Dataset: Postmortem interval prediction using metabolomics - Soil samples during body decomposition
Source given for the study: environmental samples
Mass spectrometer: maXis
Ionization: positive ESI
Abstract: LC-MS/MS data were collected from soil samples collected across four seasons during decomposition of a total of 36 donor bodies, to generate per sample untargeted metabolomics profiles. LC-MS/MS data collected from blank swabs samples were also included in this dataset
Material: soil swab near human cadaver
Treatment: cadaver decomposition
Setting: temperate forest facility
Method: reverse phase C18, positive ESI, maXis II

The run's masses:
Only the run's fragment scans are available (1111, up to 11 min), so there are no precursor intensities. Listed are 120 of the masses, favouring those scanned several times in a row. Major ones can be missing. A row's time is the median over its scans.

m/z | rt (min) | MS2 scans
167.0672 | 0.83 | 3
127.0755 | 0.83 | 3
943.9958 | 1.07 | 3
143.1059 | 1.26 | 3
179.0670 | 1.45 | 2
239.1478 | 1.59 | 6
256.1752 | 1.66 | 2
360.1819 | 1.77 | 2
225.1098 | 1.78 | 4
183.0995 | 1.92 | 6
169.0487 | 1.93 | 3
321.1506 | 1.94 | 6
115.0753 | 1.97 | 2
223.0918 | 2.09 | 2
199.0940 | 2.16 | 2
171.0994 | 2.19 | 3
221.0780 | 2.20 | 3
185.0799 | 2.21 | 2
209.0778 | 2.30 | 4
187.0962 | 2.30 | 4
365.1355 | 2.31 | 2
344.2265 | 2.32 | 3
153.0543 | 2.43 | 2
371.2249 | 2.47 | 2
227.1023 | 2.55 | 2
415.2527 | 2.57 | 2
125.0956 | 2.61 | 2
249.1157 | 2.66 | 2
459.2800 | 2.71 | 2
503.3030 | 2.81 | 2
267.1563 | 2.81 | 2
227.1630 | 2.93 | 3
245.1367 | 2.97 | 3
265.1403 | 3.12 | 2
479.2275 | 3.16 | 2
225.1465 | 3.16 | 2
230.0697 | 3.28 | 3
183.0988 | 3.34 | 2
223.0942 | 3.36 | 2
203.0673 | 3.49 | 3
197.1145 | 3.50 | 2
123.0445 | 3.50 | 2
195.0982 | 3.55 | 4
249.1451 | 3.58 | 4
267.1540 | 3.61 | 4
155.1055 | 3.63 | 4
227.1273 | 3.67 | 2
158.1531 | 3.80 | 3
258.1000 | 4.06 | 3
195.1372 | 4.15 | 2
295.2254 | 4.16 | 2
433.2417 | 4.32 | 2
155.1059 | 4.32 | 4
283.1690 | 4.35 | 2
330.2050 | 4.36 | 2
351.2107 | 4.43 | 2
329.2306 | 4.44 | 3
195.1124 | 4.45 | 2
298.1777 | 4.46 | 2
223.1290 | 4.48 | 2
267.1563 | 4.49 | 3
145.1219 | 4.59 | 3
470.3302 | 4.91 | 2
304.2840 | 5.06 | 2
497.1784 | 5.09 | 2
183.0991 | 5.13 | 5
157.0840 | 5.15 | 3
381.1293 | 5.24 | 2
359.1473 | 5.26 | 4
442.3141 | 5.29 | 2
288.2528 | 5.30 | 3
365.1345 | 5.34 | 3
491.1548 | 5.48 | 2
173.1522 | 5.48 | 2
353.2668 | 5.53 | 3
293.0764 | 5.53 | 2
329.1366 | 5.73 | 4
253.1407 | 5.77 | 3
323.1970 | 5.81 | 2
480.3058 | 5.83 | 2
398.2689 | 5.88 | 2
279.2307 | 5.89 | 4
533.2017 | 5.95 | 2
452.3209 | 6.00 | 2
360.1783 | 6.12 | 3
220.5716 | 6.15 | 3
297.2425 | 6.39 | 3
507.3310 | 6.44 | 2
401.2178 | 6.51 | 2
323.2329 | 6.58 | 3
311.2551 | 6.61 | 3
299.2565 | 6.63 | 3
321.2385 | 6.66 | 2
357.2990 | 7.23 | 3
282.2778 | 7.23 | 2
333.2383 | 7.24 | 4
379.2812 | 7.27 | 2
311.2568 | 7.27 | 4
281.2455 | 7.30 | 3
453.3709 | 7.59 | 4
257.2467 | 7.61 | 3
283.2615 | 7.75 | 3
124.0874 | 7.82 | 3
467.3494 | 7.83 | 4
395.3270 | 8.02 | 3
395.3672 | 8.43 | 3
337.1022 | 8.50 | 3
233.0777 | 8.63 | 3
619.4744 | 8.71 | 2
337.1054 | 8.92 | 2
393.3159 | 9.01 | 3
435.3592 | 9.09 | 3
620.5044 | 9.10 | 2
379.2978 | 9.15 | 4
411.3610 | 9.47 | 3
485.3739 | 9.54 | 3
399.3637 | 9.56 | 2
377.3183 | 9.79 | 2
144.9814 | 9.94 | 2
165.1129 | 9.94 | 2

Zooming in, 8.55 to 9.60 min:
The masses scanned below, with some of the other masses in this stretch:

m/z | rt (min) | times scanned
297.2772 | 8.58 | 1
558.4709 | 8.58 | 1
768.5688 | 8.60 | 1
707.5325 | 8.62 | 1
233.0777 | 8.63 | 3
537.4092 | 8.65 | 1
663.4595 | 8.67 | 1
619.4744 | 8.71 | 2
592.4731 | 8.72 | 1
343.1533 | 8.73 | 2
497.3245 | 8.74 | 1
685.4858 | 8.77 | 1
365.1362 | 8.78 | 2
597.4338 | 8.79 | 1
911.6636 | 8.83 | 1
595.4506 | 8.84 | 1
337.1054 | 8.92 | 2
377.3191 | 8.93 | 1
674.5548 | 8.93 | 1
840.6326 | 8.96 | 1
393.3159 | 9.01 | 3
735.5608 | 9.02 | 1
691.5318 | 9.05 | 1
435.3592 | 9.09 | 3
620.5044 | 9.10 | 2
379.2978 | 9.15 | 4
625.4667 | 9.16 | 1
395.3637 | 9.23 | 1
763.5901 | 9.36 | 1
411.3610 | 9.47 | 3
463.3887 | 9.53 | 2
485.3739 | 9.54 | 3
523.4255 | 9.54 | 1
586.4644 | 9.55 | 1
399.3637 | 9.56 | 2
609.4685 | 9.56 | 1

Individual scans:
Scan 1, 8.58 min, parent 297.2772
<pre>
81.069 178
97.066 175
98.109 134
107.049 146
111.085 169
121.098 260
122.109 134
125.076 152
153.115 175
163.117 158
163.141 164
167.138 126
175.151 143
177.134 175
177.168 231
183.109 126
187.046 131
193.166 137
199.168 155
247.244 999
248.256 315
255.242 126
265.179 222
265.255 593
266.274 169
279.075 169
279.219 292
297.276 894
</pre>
Tentatively the lipid FA 18:1 methyl ester (C19H36O2, [M+H]+). Some main peaks are unassigned, so the spectrum may be mixed.

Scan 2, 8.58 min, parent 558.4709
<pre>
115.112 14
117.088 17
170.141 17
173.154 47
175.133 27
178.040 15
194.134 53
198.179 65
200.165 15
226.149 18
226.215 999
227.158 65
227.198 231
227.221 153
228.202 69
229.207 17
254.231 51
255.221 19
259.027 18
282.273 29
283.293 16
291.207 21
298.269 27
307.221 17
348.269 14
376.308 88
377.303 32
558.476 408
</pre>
Ion C32H64NO6+, likely [M+H]+ of C32H63NO6; structure open.
Fragment ions: 173.154: C10H21O2+; 226.215: C14H28NO+; 227.198: C14H27O2+; 376.308: C20H42NO5+; 558.476: C32H64NO6+ precursor
Structure candidates for C32H63NO6 [M+H]+, most likely first: 23% CCCCCCCCCCCC(=O)NCCOCCOCCOCCOC(=O)CCCCCCCCCCC (in silico); 77% not listed

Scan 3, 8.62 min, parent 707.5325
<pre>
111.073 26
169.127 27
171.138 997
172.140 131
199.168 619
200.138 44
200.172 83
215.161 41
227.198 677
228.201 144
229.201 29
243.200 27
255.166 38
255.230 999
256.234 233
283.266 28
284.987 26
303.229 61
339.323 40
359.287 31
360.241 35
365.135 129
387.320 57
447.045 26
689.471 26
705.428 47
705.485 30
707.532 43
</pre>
Ion formula probably C38H75O11+.
Fragment ions: 171.138: C10H19O2+; 199.168: C12H23O2+; 227.198: C14H27O2+; 255.230: C16H31O2+; 303.229: C20H31O2+; 339.323: C22H43O2+; 707.532: C38H75O11+ precursor
Structure candidates for C38H74O11 [M+H]+, most likely first: 14% CCCCCCCCCCCCCC(=O)OCCOCCOCCOCCOCCOCCOCCOCCOC(=O)CCCCCCC (in silico); 86% not listed

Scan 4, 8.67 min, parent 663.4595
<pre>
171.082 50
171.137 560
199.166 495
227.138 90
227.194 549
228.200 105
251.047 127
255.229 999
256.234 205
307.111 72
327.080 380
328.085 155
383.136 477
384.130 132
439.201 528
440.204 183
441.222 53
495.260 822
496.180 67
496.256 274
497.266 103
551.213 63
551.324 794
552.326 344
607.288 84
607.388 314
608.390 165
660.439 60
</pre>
Ion formula probably C42H64O4P+. This scan alone may not settle the call.

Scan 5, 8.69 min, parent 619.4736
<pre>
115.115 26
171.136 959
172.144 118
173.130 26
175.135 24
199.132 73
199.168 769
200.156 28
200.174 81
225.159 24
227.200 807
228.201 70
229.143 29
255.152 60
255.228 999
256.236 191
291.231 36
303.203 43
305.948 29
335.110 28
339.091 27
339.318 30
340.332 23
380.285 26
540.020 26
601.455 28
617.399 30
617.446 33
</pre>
Ion formula probably C34H67O9+. Another ion of the same compound would help confirm this.
Fragment ions: 171.136: C10H19O2+; 199.132: C11H19O3+; 199.168: C12H23O2+; 227.200: C14H27O2+

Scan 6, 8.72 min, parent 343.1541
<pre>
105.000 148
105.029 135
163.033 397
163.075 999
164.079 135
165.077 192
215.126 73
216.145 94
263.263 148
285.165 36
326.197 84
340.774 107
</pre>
Ion formula C20H23O5+; adduct and structure open. This scan alone may not settle the call.

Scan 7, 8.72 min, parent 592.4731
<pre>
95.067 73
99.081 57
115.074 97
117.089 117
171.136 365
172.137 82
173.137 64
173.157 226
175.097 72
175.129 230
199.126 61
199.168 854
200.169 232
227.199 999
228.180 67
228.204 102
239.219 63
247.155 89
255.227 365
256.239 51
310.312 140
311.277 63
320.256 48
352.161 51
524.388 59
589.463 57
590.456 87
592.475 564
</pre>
Ion C32H66NO8+, likely [M+NH4]+ of C32H62O8; structure open. This scan alone may not settle the call.
Fragment ions: 99.081: C6H11O+; 115.074: C6H11O2+; 171.136: C10H19O2+; 175.097: C8H15O4+; 199.168: C12H23O2+; 227.199: C14H27O2+; 247.155: C12H23O5+; 310.312: C20H40NO+; 320.256: C20H34NO2+; 592.475: C32H66NO8+ precursor
Structure candidates for C32H62O8 [M+NH4]+, most likely first: 16% CCCCCCCCCCCCCC(=O)OCCOCCOCCOCCOCCOC(=O)CCCCCCC (in silico); 3% CCCCCCCCCCCC(=O)OCCOCCOCCOCCOCCOC(=O)CCCCCCCCC; 81% not listed

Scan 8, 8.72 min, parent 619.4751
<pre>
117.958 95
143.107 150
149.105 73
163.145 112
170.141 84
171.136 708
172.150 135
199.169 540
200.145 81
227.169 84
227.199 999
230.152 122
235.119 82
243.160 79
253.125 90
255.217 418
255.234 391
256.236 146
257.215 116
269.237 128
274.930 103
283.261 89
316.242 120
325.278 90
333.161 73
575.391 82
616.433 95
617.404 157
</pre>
Ion formula probably C34H67O9+. Another ion of the same compound would help confirm this.
Fragment ions: 143.107: C8H15O2+; 199.169: C12H23O2+; 227.199: C14H27O2+; 235.119: C10H19O6+; 243.160: C13H23O4+; 253.125: C17H17O2+; 255.234: C16H31O2+; 283.261: C18H35O2+

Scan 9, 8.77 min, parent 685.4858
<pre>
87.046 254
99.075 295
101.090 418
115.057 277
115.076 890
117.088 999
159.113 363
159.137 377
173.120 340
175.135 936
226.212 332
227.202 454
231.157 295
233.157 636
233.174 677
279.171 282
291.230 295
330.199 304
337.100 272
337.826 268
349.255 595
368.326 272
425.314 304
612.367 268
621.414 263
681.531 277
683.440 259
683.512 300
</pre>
By mass alone: 87.046 C4H7O2+.

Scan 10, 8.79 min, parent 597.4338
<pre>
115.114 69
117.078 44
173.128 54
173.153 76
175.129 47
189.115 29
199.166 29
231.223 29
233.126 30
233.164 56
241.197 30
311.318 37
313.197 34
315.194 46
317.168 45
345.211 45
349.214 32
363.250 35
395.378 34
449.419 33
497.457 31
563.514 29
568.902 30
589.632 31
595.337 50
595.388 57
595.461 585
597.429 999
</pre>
Ion formula probably C32H62NaO8+. Another ion of the same compound would help confirm this.

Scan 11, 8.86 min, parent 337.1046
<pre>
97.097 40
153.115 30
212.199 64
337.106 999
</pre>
Ion formula C18H18NaO5+; adduct and structure open. Another ion of the same compound would help confirm this.

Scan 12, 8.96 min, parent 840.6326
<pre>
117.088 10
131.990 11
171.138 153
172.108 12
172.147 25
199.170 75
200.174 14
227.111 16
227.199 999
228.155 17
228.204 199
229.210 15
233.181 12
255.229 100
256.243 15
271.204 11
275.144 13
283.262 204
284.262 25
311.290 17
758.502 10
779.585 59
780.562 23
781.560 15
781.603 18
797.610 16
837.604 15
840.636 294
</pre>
[M+NH4]+ of C44H86O13; a weak lead is CCCCCCCCCCCC(=O)OCCOCCOCCOCCOCCOCCOCCOCCOCCOCCOC(=O)CCCCCCCCCCC or something close to it.
Fragment ions: 171.138: C10H19O2+; 199.170: C12H23O2+; 227.199: C14H27O2+; 255.229: C16H31O2+; 283.262: C18H35O2+; 779.585: C42H83O12+ (loss of C2H7NO); 840.636: C44H90NO13+ precursor
Structure candidates for C44H86O13 [M+NH4]+, most likely first: 39% CCCCCCCCCCCC(=O)OCCOCCOCCOCCOCCOCCOCCOCCOCCOCCOC(=O)CCCCCCCCCCC; 7% CCCCCCCCCCCCCC(=O)OCCOCCOCCOCCOCCOCCOCCOCCOCCOCCOC(=O)CCCCCCCCC (in silico); 54% not listed

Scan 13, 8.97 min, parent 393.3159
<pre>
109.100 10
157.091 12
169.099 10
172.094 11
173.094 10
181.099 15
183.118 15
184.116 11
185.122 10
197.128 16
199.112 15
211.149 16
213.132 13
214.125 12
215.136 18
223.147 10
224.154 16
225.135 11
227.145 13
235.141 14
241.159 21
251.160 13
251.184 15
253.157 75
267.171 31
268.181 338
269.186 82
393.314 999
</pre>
Ion C28H41O+, likely [M+H]+ of C28H40O; structure open. This scan alone may not settle the call.
Fragment ions: 181.099: C14H13+; 183.118: C14H15+; 199.112: C14H15O+; 211.149: C16H19+; 241.159: C17H21O+; 253.157: C18H21O+; 393.314: C28H41O+ precursor
Structure candidates for C28H40O [M+H]+, most likely first: 33% Ergosta-4,6,8(14),22-tetraen-3-one, CC(C)C(C)C=CC(C)C1CCC2=C3C=CC4=CC(=O)CCC4(C)C3CCC21C; 3% CC(C)C(C)C=CC(C)C1CCC2=C3CCC4=CC(=O)C=CC4(C)C3CCC21C; 64% not listed

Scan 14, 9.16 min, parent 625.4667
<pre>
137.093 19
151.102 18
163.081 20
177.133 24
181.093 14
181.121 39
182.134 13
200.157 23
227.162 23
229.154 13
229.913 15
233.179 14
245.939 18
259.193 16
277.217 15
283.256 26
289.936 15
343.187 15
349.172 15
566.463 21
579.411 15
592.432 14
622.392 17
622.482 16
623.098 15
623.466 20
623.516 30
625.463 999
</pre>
Ion formula C34H66NaO8+; adduct and structure open. Another ion of the same compound would help confirm this.

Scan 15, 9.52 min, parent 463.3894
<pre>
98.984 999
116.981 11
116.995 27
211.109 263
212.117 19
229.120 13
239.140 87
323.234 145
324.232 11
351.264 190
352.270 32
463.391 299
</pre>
Ion C26H56O4P+, likely [M+H]+ of C26H55O4P; structure open.
Fragment ions: 98.984: H4O4P+; 211.109: C8H20O4P+; 239.140: C10H24O4P+; 323.234: C16H36O4P+; 351.264: C18H40O4P+; 463.391: C26H56O4P+ precursor
Structure candidates for C26H55O4P [M+H]+, most likely first: 46% decyl dioctyl phosphate, CCCCCCCCCCOP(=O)(OCCCCCCCC)OCCCCCCCC; 8% decyl bis(6-methylheptyl) phosphate, CCCCCCCCCCOP(=O)(OCCCCCC(C)C)OCCCCCC(C)C; 3% bis(2-ethylhexyl) 8-methylnonyl phosphate, CCCCC(CC)COP(=O)(OCCCCCCCC(C)C)OCC(CC)CCCC; 3% CCCCCCCCCCOP(=O)(OCC(CC)CCCC)OCC(CC)CCCC (in silico); 40% not listed

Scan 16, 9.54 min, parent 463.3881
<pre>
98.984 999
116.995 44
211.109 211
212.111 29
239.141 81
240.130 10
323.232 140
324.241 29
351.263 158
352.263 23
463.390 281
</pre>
Ion C26H56O4P+, likely [M+H]+ of C26H55O4P; structure open. Likely class: Organic phosphoric acids and derivatives.
Fragment ions: 98.984: H4O4P+; 211.109: C8H20O4P+; 323.232: C16H36O4P+; 351.263: C18H40O4P+; 463.390: C26H56O4P+ precursor
Structure candidates for C26H55O4P [M+H]+, most likely first: 46% decyl dioctyl phosphate, CCCCCCCCCCOP(=O)(OCCCCCCCC)OCCCCCCCC; 8% decyl bis(6-methylheptyl) phosphate, CCCCCCCCCCOP(=O)(OCCCCCC(C)C)OCCCCCC(C)C; 3% bis(2-ethylhexyl) 8-methylnonyl phosphate, CCCCC(CC)COP(=O)(OCCCCCCCC(C)C)OCC(CC)CCCC; 3% CCCCCCCCCCOP(=O)(OCC(CC)CCCC)OCC(CC)CCCC (in silico); 40% not listed

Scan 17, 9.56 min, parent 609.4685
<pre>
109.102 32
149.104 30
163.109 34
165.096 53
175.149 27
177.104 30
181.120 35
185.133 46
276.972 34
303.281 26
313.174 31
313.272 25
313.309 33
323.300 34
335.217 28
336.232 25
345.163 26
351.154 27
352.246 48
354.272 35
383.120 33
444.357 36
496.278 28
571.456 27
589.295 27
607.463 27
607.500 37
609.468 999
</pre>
Ion formula probably C34H66NaO7+. Another ion of the same compound would help confirm this.

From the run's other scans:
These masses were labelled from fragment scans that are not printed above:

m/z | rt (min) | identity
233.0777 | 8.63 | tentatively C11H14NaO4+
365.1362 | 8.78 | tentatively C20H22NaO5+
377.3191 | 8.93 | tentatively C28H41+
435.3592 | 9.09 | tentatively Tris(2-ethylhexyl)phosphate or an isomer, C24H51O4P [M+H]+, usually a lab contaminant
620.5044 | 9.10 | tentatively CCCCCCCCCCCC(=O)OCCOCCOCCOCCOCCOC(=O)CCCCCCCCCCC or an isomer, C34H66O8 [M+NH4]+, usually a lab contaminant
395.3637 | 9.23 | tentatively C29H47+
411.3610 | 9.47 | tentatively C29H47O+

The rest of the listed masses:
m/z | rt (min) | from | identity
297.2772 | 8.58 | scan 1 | tentatively FA 18:1 methyl ester, C19H36O2 [M+H]+ (the spectrum may be mixed)
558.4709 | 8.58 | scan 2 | probably C32H63NO6 [M+H]+
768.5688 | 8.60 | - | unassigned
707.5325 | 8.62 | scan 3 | tentatively C38H75O11+
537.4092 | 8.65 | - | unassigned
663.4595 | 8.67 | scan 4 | tentatively C42H64O4P+
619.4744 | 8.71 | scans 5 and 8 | tentatively C34H67O9+
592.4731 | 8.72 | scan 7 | probably C32H62O8 [M+NH4]+
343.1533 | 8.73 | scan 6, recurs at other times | probably C20H23O5+ (perhaps background, or a peak's tail)
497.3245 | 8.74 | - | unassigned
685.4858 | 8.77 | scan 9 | unassigned
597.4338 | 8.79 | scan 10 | tentatively C32H62NaO8+
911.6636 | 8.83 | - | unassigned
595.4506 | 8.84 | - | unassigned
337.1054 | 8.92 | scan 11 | probably C18H18NaO5+
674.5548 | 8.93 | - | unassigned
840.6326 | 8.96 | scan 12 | tentatively CCCCCCCCCCCC(=O)OCCOCCOCCOCCOCCOCCOCCOCCOCCOCCOC(=O)CCCCCCCCCCC or an isomer, C44H86O13 [M+NH4]+, usually a lab contaminant
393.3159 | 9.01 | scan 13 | probably C28H40O [M+H]+
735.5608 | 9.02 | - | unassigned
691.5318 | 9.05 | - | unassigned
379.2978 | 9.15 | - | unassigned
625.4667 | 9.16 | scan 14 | probably C34H66NaO8+
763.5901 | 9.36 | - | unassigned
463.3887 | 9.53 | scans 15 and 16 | probably C26H55O4P [M+H]+
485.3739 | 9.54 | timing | probably [M+Na]+ of the molecule that gives 463.3887 (C26H55O4P)
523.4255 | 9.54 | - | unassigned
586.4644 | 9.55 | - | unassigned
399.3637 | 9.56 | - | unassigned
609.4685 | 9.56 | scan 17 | tentatively C34H66NaO7+

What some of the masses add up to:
- At 9.53 min, 2 masses probably come from one molecule, C26H55O4P: 463.3887 [M+H]+ and 485.3739 [M+Na]+.